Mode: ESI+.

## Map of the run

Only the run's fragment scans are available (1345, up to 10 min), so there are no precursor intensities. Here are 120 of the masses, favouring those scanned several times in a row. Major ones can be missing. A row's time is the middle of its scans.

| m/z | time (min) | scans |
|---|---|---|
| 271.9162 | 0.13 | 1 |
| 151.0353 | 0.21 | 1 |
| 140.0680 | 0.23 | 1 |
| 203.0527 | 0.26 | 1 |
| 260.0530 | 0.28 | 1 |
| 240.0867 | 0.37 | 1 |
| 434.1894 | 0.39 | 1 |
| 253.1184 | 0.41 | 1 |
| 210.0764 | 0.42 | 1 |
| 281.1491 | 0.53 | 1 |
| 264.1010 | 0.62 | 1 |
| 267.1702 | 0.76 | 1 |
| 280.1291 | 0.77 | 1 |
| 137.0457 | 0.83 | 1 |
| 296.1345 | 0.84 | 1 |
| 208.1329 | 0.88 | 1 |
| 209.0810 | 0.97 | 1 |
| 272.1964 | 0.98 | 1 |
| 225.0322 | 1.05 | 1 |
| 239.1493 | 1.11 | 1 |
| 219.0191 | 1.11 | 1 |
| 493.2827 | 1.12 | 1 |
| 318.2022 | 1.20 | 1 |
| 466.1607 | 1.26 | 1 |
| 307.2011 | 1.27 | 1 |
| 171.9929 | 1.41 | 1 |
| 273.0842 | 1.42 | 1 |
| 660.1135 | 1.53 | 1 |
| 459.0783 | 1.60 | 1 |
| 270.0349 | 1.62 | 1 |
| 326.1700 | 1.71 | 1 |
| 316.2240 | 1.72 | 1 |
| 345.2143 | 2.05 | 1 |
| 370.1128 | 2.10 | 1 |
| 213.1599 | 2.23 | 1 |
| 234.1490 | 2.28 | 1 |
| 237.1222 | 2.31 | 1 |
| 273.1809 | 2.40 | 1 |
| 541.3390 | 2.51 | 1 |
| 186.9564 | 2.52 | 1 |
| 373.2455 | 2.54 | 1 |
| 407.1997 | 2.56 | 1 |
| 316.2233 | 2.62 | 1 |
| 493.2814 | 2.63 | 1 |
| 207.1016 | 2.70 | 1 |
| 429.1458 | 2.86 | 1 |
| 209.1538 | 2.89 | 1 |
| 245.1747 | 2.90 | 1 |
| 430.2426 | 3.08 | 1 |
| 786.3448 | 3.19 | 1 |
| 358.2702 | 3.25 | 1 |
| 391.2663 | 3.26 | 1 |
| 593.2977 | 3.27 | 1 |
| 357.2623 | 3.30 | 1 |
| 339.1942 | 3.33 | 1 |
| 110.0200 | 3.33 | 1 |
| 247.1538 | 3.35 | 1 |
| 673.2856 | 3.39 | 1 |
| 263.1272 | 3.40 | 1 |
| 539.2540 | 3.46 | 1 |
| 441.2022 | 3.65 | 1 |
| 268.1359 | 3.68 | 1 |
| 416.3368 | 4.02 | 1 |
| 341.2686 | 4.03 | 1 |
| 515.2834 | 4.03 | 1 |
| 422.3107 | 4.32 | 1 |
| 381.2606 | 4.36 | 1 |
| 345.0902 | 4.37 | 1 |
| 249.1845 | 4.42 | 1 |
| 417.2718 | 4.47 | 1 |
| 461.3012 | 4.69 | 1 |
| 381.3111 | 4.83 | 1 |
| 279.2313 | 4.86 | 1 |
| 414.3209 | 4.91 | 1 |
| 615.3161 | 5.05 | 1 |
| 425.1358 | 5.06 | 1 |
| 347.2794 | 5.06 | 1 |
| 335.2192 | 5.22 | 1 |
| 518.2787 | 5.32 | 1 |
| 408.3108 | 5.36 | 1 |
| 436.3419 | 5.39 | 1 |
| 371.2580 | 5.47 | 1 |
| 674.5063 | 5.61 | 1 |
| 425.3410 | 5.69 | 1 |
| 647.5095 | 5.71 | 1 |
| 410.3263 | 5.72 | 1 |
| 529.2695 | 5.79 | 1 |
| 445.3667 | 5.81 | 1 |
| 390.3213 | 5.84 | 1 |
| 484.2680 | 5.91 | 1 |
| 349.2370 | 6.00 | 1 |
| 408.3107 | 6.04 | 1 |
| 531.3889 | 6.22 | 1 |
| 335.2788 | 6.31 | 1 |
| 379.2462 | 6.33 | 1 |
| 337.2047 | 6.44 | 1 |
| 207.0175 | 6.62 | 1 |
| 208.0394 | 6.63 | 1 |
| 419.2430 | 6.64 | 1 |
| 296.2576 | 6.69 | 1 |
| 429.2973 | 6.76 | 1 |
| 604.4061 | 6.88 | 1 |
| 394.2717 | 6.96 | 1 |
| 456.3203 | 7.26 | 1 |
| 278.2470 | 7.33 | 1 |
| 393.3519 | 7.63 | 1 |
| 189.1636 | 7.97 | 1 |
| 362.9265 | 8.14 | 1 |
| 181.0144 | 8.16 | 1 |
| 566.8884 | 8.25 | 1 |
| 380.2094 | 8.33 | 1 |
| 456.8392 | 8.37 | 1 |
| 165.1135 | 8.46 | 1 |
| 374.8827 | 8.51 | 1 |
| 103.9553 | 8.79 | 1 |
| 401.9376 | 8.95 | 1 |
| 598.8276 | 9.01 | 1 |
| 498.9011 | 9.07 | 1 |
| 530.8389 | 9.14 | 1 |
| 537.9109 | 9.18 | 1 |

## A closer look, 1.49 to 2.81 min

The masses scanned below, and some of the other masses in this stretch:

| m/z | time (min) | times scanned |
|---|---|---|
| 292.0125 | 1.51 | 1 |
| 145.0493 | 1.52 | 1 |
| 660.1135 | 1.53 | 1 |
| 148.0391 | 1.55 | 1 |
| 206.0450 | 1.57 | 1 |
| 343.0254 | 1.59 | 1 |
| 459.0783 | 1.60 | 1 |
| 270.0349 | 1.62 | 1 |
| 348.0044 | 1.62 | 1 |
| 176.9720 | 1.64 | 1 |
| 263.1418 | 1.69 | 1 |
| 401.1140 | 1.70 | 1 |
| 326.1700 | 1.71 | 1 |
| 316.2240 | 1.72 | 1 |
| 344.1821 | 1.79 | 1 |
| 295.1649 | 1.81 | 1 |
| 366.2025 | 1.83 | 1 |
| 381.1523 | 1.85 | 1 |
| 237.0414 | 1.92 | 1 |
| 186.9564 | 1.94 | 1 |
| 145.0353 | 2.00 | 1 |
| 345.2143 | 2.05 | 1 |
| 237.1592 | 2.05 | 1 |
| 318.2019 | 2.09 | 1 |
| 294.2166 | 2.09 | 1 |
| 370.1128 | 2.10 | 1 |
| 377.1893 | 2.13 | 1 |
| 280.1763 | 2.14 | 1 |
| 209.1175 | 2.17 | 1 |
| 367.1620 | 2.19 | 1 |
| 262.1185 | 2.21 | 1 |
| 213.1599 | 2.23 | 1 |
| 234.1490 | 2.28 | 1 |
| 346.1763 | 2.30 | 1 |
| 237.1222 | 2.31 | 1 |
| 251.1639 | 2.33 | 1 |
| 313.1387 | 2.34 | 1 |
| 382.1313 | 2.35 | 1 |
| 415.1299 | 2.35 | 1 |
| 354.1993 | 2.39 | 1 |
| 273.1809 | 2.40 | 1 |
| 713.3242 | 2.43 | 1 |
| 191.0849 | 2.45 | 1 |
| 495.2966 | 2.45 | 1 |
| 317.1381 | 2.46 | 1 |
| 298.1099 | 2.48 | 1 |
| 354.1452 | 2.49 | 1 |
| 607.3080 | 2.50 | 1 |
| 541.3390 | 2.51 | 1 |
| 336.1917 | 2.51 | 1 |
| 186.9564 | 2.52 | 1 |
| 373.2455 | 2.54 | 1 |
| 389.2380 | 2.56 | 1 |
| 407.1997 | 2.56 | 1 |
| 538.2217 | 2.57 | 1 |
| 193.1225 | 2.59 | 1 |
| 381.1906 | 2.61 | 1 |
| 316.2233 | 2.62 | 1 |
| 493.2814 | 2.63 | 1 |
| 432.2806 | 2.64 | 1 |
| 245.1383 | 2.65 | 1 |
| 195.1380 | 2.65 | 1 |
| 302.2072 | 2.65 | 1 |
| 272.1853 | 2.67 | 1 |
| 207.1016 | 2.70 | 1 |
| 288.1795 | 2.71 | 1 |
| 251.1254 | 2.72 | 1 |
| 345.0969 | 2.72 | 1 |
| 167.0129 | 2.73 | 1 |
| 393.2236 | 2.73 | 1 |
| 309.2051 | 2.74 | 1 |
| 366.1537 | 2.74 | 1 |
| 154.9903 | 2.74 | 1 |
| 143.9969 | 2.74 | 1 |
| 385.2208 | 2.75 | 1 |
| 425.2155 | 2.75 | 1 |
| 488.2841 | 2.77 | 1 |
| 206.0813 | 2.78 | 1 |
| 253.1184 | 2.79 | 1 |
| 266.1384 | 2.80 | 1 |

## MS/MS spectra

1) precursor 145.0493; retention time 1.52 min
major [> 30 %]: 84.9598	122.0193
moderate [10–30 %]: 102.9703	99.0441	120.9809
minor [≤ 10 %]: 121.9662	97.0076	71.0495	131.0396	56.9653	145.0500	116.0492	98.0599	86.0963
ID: Tentative composition C6H9O4+. This scan alone may not settle the call. Some main peaks are unassigned, so the spectrum may be mixed.

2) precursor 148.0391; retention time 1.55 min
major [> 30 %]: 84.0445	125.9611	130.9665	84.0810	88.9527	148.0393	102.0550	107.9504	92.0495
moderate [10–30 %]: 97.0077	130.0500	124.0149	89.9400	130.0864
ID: Tentative composition C8H6NO2+. This scan alone may not settle the call. Some main peaks are unassigned, so the spectrum may be mixed.

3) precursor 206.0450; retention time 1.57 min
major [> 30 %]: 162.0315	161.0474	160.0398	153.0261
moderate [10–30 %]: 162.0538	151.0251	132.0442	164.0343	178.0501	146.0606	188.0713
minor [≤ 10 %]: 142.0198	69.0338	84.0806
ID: C10H8NO4+; most likely C10H7NO4 as [M+H]+. No structure assigned.
Fragment ions: 178.0501 C9H8NO3+ (CO lost); 162.0315 C9H6O3+•; 161.0474 C9H7NO2+•; 160.0398 C9H6NO2+ (CH2O2 lost); 132.0442 C8H6NO+ (C2H2O3 lost); 69.0338 C4H5O+

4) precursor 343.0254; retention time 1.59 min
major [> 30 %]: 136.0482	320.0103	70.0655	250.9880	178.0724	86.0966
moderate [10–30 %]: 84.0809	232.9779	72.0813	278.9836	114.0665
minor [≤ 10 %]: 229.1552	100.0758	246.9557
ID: Low-mass fragments fit 100.0758 C5H10NO+, 86.0966 C5H12N+, 84.0809 C5H10N+, 72.0813 C4H10N+, 70.0655 C4H8N+. Often a marker: 86.0966 (leucine or isoleucine immonium), 84.0809 (lysine or pipecolate immonium), 70.0655 (proline immonium); isomers are possible.

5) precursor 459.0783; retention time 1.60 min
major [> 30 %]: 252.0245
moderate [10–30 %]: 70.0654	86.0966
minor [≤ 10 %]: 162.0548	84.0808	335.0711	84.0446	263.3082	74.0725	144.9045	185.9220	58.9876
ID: Low-mass fragments fit 86.0966 C5H12N+, 84.0808 C5H10N+, 84.0446 C4H6NO+, 70.0654 C4H8N+. Often a marker: 70.0654 (proline immonium); isomers are possible.

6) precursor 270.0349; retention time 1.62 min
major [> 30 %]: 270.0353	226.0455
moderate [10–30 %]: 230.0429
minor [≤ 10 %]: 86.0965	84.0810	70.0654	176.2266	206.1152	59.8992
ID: Losses from the precursor: CO2 to 226.0455. Candidate ion formulas, none certain: C5H14NNaO8P+, score 0.62. If right, neutral C5H14NO8P, [M+Na]+. Assuming C5H14NNaO8P+: peaks explained: 230.0429 C5H13NO7P+, 226.0455 C4H14NNaO6P+, 84.0810 C5H10N+, 70.0654 C4H8N+.

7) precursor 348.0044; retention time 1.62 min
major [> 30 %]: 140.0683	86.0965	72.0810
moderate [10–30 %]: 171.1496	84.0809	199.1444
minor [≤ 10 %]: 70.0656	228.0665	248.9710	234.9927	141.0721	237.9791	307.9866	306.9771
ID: Low-mass fragments fit 86.0965 C5H12N+, 84.0809 C5H10N+, 72.0810 C4H10N+, 70.0656 C4H8N+. Often a marker: 86.0965 (leucine or isoleucine immonium), 84.0809 (lysine or pipecolate immonium); isomers are possible.

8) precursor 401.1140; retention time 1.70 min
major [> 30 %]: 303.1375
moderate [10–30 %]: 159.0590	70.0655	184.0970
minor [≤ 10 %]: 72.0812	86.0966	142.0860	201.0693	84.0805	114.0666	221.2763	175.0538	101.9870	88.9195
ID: Tentatively S-acetylphosphopantotheine, CC(=O)SCCNC(=O)CCNC(=O)C(O)C(C)(C)COP(=O)(O)O (C13H25N2O8PS, [M+H]+).
Possible structures for C13H25N2O8PS [M+H]+ (probability): S-acetylphosphopantotheine, CC(=O)SCCNC(=O)CCNC(=O)C(O)C(C)(C)COP(=O)(O)O, p=64%; something else, p=36%
Fragment ions: 303.1375 C13H23N2O4S+ (H3PO4 lost); 201.0693 C8H13N2O2S+; 184.0970 C9H14NO3+; 159.0590 C6H11N2OS+; 142.0860 C7H12NO2+; 86.0966 C5H12N+; 84.0805 C5H10N+; 72.0812 C4H10N+; 70.0655 C4H8N+

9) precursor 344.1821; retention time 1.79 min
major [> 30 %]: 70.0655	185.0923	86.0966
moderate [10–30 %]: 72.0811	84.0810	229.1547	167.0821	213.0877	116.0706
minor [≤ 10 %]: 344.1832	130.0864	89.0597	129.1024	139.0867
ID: [M+H]+ of C15H25N3O6; a weak lead is Asp-Pro-Ile, CCC(C)C(NC(=O)C1CCCN1C(=O)C(N)CC(=O)O)C(=O)O or something close to it.
Possible structures for C15H25N3O6 [M+H]+ (probability): Asp-Pro-Ile, CCC(C)C(NC(=O)C1CCCN1C(=O)C(N)CC(=O)O)C(=O)O, p=24%; Asp-Pro-Leu, CC(C)CC(NC(=O)C1CCCN1C(=O)C(N)CC(=O)O)C(=O)O, p=16%; something else, p=60%
Fragment ions: 344.1832 C15H26N3O6+ precursor; 229.1547 C11H21N2O3+; 213.0877 C9H13N2O4+; 185.0923 C8H13N2O3+; 167.0821 C8H11N2O2+; 139.0867 C7H11N2O+; 130.0864 C6H12NO2+; 129.1024 C6H13N2O+; 116.0706 C5H10NO2+; 89.0597 C4H9O2+; 86.0966 C5H12N+; 84.0810 C5H10N+; 72.0811 C4H10N+; 70.0655 C4H8N+

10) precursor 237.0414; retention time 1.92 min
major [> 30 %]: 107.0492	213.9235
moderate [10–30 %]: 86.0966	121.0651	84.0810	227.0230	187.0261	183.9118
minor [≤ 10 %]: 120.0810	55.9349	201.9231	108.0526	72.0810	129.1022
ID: Low-mass fragments fit 121.0651 C8H9O+, 120.0810 C8H10N+, 107.0492 C7H7O+.

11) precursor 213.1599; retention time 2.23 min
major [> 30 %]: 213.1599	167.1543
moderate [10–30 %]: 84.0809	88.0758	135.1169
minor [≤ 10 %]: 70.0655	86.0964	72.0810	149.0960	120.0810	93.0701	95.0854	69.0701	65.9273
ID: Composition C11H21N2O2+; not identified further.
Fragment ions: 213.1599 C11H21N2O2+ precursor; 167.1543 C10H19N2+ (CH2O2 lost); 149.0960 C10H13O+; 135.1169 C10H15+ (CH6N2O2 lost); 120.0810 C8H10N+; 95.0854 C7H11+; 93.0701 C7H9+; 88.0758 C4H10NO+; 86.0964 C5H12N+; 84.0809 C5H10N+; 72.0810 C4H10N+; 70.0655 C4H8N+; 69.0701 C5H9+

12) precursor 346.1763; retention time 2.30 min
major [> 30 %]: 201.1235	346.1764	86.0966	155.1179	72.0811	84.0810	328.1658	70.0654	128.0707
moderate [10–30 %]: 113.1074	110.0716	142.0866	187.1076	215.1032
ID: Tentative composition C18H24N3O4+.
Possible structures for C18H23N3O4 [M+H]+ (probability): CC(=O)NC(CCCCNCC(=O)c1c[nH]c2ccccc12)C(=O)O (in silico), p=16%; something else, p=84%
Fragment ions: 346.1764 C18H24N3O4+ precursor; 328.1658 C18H22N3O3+ (H2O lost); 215.1032 C9H15N2O4+; 201.1235 C9H17N2O3+; 187.1076 C8H15N2O3+; 155.1179 C8H15N2O+; 142.0866 C7H12NO2+; 128.0707 C6H10NO2+; 113.1074 C6H13N2+; 110.0716 C5H8N3+; 86.0966 C5H12N+; 84.0810 C5H10N+; 72.0811 C4H10N+; 70.0654 C4H8N+

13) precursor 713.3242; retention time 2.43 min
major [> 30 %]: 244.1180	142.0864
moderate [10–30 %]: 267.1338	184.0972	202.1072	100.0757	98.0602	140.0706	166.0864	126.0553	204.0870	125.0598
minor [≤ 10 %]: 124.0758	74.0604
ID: Low-mass fragments fit 142.0864 C7H12NO2+, 140.0706 C7H10NO2+, 126.0553 C6H8NO2+, 125.0598 C7H9O2+, 124.0758 C7H10NO+, 100.0757 C5H10NO+, 98.0602 C5H8NO+, 74.0604 C3H8NO+.

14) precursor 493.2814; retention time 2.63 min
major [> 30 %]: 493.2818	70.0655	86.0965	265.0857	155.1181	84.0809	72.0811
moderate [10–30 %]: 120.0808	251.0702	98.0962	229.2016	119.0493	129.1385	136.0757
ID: Tentative composition C28H37N4O4+.
Possible structures for C28H36N4O4 [M+H]+ (probability): O=C1C2c3cc(ccc3OC2c2ccc(O)cc2)C2CC(O)=NCCCN1CCCCNCCCN2, p=21%; something else, p=79%
Fragment ions: 493.2818 C28H37N4O4+ precursor; 265.0857 C17H13O3+; 251.0702 C16H11O3+; 229.2016 C11H25N4O+; 155.1181 C8H15N2O+; 136.0757 C8H10NO+; 129.1385 C7H17N2+; 120.0808 C8H10N+; 119.0493 C8H7O+; 98.0962 C6H12N+; 86.0965 C5H12N+; 84.0809 C5H10N+; 72.0811 C4H10N+; 70.0655 C4H8N+

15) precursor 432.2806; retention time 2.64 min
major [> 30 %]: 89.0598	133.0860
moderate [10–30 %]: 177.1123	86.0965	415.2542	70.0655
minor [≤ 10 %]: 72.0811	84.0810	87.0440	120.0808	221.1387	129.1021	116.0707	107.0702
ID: Likely Nonaethylene glycol, OCCOCCOCCOCCOCCOCCOCCOCCOCCO (C18H38O10, [M+NH4]+).
Possible structures for C18H38O10 [M+NH4]+ (probability): Nonaethylene glycol, OCCOCCOCCOCCOCCOCCOCCOCCOCCO, p=83%; something else, p=17%
Fragment ions: 415.2542 C18H39O10+ (NH3 lost); 177.1123 C8H17O4+ from *CCOCCOCCOCCO; 133.0860 C6H13O3+ from *CCOCCOCCO; 89.0598 C4H9O2+ from *CCOCCO; 87.0440 C4H7O2+

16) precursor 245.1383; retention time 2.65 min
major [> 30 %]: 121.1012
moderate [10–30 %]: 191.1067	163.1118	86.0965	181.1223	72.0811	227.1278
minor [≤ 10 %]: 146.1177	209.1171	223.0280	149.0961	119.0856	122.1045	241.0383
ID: Losses from the precursor: H2O to 227.1278, 3 H2O to 191.1067, CH2O2 + H2O to 181.1223. Low-mass fragments fit 121.1012 C9H13+, 86.0965 C5H12N+, 72.0811 C4H10N+. Often a marker: 86.0965 (leucine or isoleucine immonium); isomers are possible.

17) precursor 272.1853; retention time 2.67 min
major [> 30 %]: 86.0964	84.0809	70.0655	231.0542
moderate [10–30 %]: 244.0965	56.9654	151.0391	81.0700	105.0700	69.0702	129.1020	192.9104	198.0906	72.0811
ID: Tentative composition C14H26NO4+.
Fragment ions: 105.0700 C8H9+; 86.0964 C5H12N+; 84.0809 C5H10N+; 81.0700 C6H9+; 72.0811 C4H10N+; 70.0655 C4H8N+; 69.0702 C5H9+

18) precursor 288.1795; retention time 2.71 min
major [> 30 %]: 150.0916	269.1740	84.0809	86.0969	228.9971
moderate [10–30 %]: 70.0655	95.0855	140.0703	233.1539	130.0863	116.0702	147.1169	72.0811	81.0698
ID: Low-mass fragments fit 147.1169 C11H15+, 130.0863 C6H12NO2+, 116.0702 C5H10NO2+, 95.0855 C7H11+, 86.0969 C5H12N+, 84.0809 C5H10N+, 81.0698 C6H9+, 72.0811 C4H10N+, 70.0655 C4H8N+. Often a marker: 86.0969 (leucine or isoleucine immonium), 84.0809 (lysine or pipecolate immonium), 70.0655 (proline immonium); isomers are possible.

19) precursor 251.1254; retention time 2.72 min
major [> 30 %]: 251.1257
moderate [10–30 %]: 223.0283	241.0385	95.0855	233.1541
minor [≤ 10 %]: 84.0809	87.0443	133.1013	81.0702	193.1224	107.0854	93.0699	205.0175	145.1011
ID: Low-mass fragments fit 107.0854 C8H11+, 95.0855 C7H11+, 93.0699 C7H9+, 87.0443 C4H7O2+, 84.0809 C5H10N+, 81.0702 C6H9+. Often a marker: 84.0809 (lysine or pipecolate immonium); isomers are possible.

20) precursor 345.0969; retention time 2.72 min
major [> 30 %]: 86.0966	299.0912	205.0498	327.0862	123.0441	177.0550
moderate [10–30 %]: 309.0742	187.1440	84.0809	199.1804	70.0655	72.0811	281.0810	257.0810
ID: Losses from the precursor: H2O to 327.0862, CH2O2 to 299.0912, CH2O2 + H2O to 281.0810. Low-mass fragments fit 123.0441 C7H7O2+, 86.0966 C5H12N+, 84.0809 C5H10N+, 72.0811 C4H10N+, 70.0655 C4H8N+. Often a marker: 86.0966 (leucine or isoleucine immonium), 84.0809 (lysine or pipecolate immonium), 70.0655 (proline immonium); isomers are possible.

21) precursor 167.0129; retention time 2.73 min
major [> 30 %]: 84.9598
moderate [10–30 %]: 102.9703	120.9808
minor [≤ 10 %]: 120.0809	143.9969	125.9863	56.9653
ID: Likely inorganic or metal-containing ion.

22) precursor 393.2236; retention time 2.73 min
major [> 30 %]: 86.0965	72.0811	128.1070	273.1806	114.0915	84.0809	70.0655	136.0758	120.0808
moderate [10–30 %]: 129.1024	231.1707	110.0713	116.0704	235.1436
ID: C17H33N2O8+; most likely C17H32N2O8 as [M+H]+. No structure assigned. This scan alone may not settle the call.
Fragment ions: 273.1806 C13H25N2O4+; 231.1707 C11H23N2O3+; 136.0758 C8H10NO+; 129.1024 C6H13N2O+; 128.1070 C7H14NO+; 120.0808 C8H10N+; 116.0704 C5H10NO2+; 114.0915 C6H12NO+; 86.0965 C5H12N+; 84.0809 C5H10N+; 72.0811 C4H10N+; 70.0655 C4H8N+

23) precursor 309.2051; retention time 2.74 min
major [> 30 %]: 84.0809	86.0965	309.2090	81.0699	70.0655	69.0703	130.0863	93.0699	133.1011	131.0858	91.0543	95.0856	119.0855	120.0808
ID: Low-mass fragments fit 133.1011 C10H13+, 131.0858 C10H11+, 130.0863 C6H12NO2+, 120.0808 C8H10N+, 119.0855 C9H11+, 95.0856 C7H11+, 93.0699 C7H9+, 91.0543 C7H7+, 86.0965 C5H12N+, 84.0809 C5H10N+, 81.0699 C6H9+, 70.0655 C4H8N+, 69.0703 C5H9+. Often a marker: 120.0808 (phenylalanine immonium), 91.0543 (benzyl or tropylium), 86.0965 (leucine or isoleucine immonium); isomers are possible.

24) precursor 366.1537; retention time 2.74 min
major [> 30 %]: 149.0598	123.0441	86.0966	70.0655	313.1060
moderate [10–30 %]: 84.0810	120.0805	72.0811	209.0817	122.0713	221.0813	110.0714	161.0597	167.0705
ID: Tentative composition C18H24NO7+.
Fragment ions: 313.1060 C18H17O5+ (2 H2O + NH3 lost); 221.0813 C12H13O4+; 209.0817 C11H13O4+; 167.0705 C9H11O3+; 161.0597 C10H9O2+; 149.0598 C9H9O2+; 123.0441 C7H7O2+; 120.0805 C8H10N+; 86.0966 C5H12N+; 84.0810 C5H10N+; 72.0811 C4H10N+; 70.0655 C4H8N+

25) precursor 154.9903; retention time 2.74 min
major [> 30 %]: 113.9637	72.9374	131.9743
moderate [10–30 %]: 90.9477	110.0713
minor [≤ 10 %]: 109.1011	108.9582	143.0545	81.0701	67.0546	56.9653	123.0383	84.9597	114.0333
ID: Likely inorganic or metal-containing ion.

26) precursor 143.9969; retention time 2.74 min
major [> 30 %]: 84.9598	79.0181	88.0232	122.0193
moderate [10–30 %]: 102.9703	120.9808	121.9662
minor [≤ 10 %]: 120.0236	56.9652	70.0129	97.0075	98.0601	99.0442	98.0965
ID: Likely inorganic or metal-containing ion. This scan alone may not settle the call.

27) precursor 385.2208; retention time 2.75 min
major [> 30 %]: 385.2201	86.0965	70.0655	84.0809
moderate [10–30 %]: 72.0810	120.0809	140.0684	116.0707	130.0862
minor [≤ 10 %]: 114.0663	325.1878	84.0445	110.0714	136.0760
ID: Low-mass fragments fit 136.0760 C8H10NO+, 130.0862 C6H12NO2+, 120.0809 C8H10N+, 116.0707 C5H10NO2+, 114.0663 C4H8N3O+, 110.0714 C5H8N3+, 86.0965 C5H12N+, 84.0809 C5H10N+, 84.0445 C4H6NO+, 72.0810 C4H10N+, 70.0655 C4H8N+. Often a marker: 120.0809 (phenylalanine immonium), 86.0965 (leucine or isoleucine immonium), 84.0809 (lysine or pipecolate immonium); isomers are possible.

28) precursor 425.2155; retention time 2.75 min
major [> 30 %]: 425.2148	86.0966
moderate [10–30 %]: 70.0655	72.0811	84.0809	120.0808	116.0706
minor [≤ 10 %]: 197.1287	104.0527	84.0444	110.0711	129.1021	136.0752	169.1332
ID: Tentative composition C18H29N6O6+. This spectrum alone may not be enough to confirm it.
Possible structures for C18H28N6O6 [M+H]+ (probability): Ser-Arg-Tyr, NC(N)=NCCCC(NC(=O)C(N)CO)C(=O)NC(Cc1ccc(O)cc1)C(=O)O, p=22%; something else, p=78%
Fragment ions: 425.2148 C18H29N6O6+ precursor; 197.1287 C10H17N2O2+; 169.1332 C9H17N2O+; 136.0752 C8H10NO+; 129.1021 C6H13N2O+; 120.0808 C8H10N+; 116.0706 C5H10NO2+; 110.0711 C5H8N3+; 86.0966 C5H12N+; 84.0809 C5H10N+; 84.0444 C4H6NO+; 72.0811 C4H10N+; 70.0655 C4H8N+

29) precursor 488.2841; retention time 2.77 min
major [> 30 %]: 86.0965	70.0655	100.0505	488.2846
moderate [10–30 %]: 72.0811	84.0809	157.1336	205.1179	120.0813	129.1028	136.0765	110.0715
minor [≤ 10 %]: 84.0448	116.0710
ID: Low-mass fragments fit 157.1336 C8H17N2O+, 136.0765 C8H10NO+, 129.1028 C6H13N2O+, 120.0813 C8H10N+, 116.0710 C5H10NO2+, 110.0715 C5H8N3+, 100.0505 C3H6N3O+, 86.0965 C5H12N+, 84.0809 C5H10N+, 84.0448 C4H6NO+, 72.0811 C4H10N+, 70.0655 C4H8N+. Often a marker: 120.0813 (phenylalanine immonium), 86.0965 (leucine or isoleucine immonium), 84.0809 (lysine or pipecolate immonium); isomers are possible.

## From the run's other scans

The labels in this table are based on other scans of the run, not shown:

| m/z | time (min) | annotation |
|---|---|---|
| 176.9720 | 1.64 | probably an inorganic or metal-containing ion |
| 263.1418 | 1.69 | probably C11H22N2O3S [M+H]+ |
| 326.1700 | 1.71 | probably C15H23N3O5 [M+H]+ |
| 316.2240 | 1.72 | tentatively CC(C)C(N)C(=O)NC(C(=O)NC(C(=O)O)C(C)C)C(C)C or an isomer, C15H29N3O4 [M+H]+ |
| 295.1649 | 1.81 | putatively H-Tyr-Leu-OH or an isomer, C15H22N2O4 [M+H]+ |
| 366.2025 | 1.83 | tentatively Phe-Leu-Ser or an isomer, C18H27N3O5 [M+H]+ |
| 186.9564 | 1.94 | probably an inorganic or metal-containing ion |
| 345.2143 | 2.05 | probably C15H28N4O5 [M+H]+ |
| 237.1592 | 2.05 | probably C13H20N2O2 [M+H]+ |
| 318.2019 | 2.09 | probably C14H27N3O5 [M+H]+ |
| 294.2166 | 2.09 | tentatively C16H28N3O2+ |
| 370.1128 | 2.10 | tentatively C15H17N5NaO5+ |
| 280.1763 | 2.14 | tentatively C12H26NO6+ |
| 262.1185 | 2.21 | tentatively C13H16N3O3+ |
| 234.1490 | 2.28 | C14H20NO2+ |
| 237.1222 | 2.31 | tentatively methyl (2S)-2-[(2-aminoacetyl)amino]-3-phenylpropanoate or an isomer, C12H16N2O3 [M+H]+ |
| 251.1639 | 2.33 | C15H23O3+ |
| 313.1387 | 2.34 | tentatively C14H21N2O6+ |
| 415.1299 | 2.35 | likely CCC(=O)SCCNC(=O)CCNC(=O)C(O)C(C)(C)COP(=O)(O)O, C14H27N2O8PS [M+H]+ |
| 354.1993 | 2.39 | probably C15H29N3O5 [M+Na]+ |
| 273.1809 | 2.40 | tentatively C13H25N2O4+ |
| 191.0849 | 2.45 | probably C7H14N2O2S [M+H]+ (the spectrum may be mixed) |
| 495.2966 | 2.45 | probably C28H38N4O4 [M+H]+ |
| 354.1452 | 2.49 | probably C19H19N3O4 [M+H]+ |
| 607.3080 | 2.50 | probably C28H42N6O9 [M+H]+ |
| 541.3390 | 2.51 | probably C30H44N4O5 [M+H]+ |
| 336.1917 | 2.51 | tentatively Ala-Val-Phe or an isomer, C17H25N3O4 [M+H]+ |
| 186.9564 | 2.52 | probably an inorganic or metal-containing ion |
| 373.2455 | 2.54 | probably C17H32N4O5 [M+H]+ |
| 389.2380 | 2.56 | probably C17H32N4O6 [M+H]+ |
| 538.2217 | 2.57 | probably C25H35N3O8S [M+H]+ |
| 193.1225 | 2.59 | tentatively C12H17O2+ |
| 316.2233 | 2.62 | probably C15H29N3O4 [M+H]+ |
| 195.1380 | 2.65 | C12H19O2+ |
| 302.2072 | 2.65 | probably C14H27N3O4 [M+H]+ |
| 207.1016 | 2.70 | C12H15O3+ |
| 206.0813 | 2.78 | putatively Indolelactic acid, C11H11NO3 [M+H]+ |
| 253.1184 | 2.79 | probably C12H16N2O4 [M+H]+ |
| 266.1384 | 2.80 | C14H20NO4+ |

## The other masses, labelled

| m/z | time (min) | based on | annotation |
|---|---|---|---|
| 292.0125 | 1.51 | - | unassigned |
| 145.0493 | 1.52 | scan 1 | tentatively C6H9O4+ (the spectrum may be mixed) |
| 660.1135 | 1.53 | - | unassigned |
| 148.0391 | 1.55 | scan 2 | tentatively C8H6NO2+ (the spectrum may be mixed) |
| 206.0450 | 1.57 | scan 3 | probably C10H7NO4 [M+H]+ |
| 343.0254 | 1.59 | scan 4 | unassigned |
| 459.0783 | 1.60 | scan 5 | unassigned |
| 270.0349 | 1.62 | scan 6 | unassigned |
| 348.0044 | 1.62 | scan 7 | unassigned |
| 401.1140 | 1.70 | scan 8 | tentatively S-acetylphosphopantotheine, C13H25N2O8PS [M+H]+ |
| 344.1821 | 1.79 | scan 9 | tentatively Asp-Pro-Ile or an isomer, C15H25N3O6 [M+H]+ |
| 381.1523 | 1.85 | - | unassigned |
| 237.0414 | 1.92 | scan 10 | unassigned |
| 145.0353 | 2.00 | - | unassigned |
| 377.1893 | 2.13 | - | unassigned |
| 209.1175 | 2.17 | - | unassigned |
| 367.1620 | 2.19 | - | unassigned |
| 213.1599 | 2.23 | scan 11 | C11H21N2O2+ |
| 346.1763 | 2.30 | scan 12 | tentatively C18H24N3O4+ |
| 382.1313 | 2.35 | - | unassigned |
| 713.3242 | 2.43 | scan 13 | unassigned |
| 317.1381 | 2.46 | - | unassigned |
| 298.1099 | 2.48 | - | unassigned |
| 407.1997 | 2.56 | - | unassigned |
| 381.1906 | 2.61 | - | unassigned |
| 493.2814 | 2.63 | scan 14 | tentatively C28H37N4O4+ |
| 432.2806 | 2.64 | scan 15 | likely Nonaethylene glycol, C18H38O10 [M+NH4]+, usually a lab contaminant |
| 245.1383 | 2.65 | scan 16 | unassigned |
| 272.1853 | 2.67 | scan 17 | tentatively C14H26NO4+ |
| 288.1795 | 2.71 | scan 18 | unassigned |
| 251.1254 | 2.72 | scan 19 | unassigned |
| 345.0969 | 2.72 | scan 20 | unassigned |
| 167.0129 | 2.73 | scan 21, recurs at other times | probably an inorganic or metal-containing ion (perhaps background, or a peak's tail) |
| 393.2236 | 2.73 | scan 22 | probably C17H32N2O8 [M+H]+ |
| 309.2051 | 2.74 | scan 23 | unassigned |
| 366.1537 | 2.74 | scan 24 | tentatively C18H24NO7+ |
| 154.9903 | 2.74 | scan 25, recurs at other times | probably an inorganic or metal-containing ion (perhaps background, or a peak's tail) |
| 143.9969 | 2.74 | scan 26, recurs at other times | probably an inorganic or metal-containing ion (perhaps background, or a peak's tail) |
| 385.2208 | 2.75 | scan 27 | unassigned |
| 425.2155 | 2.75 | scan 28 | tentatively C18H29N6O6+ |
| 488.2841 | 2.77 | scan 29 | unassigned |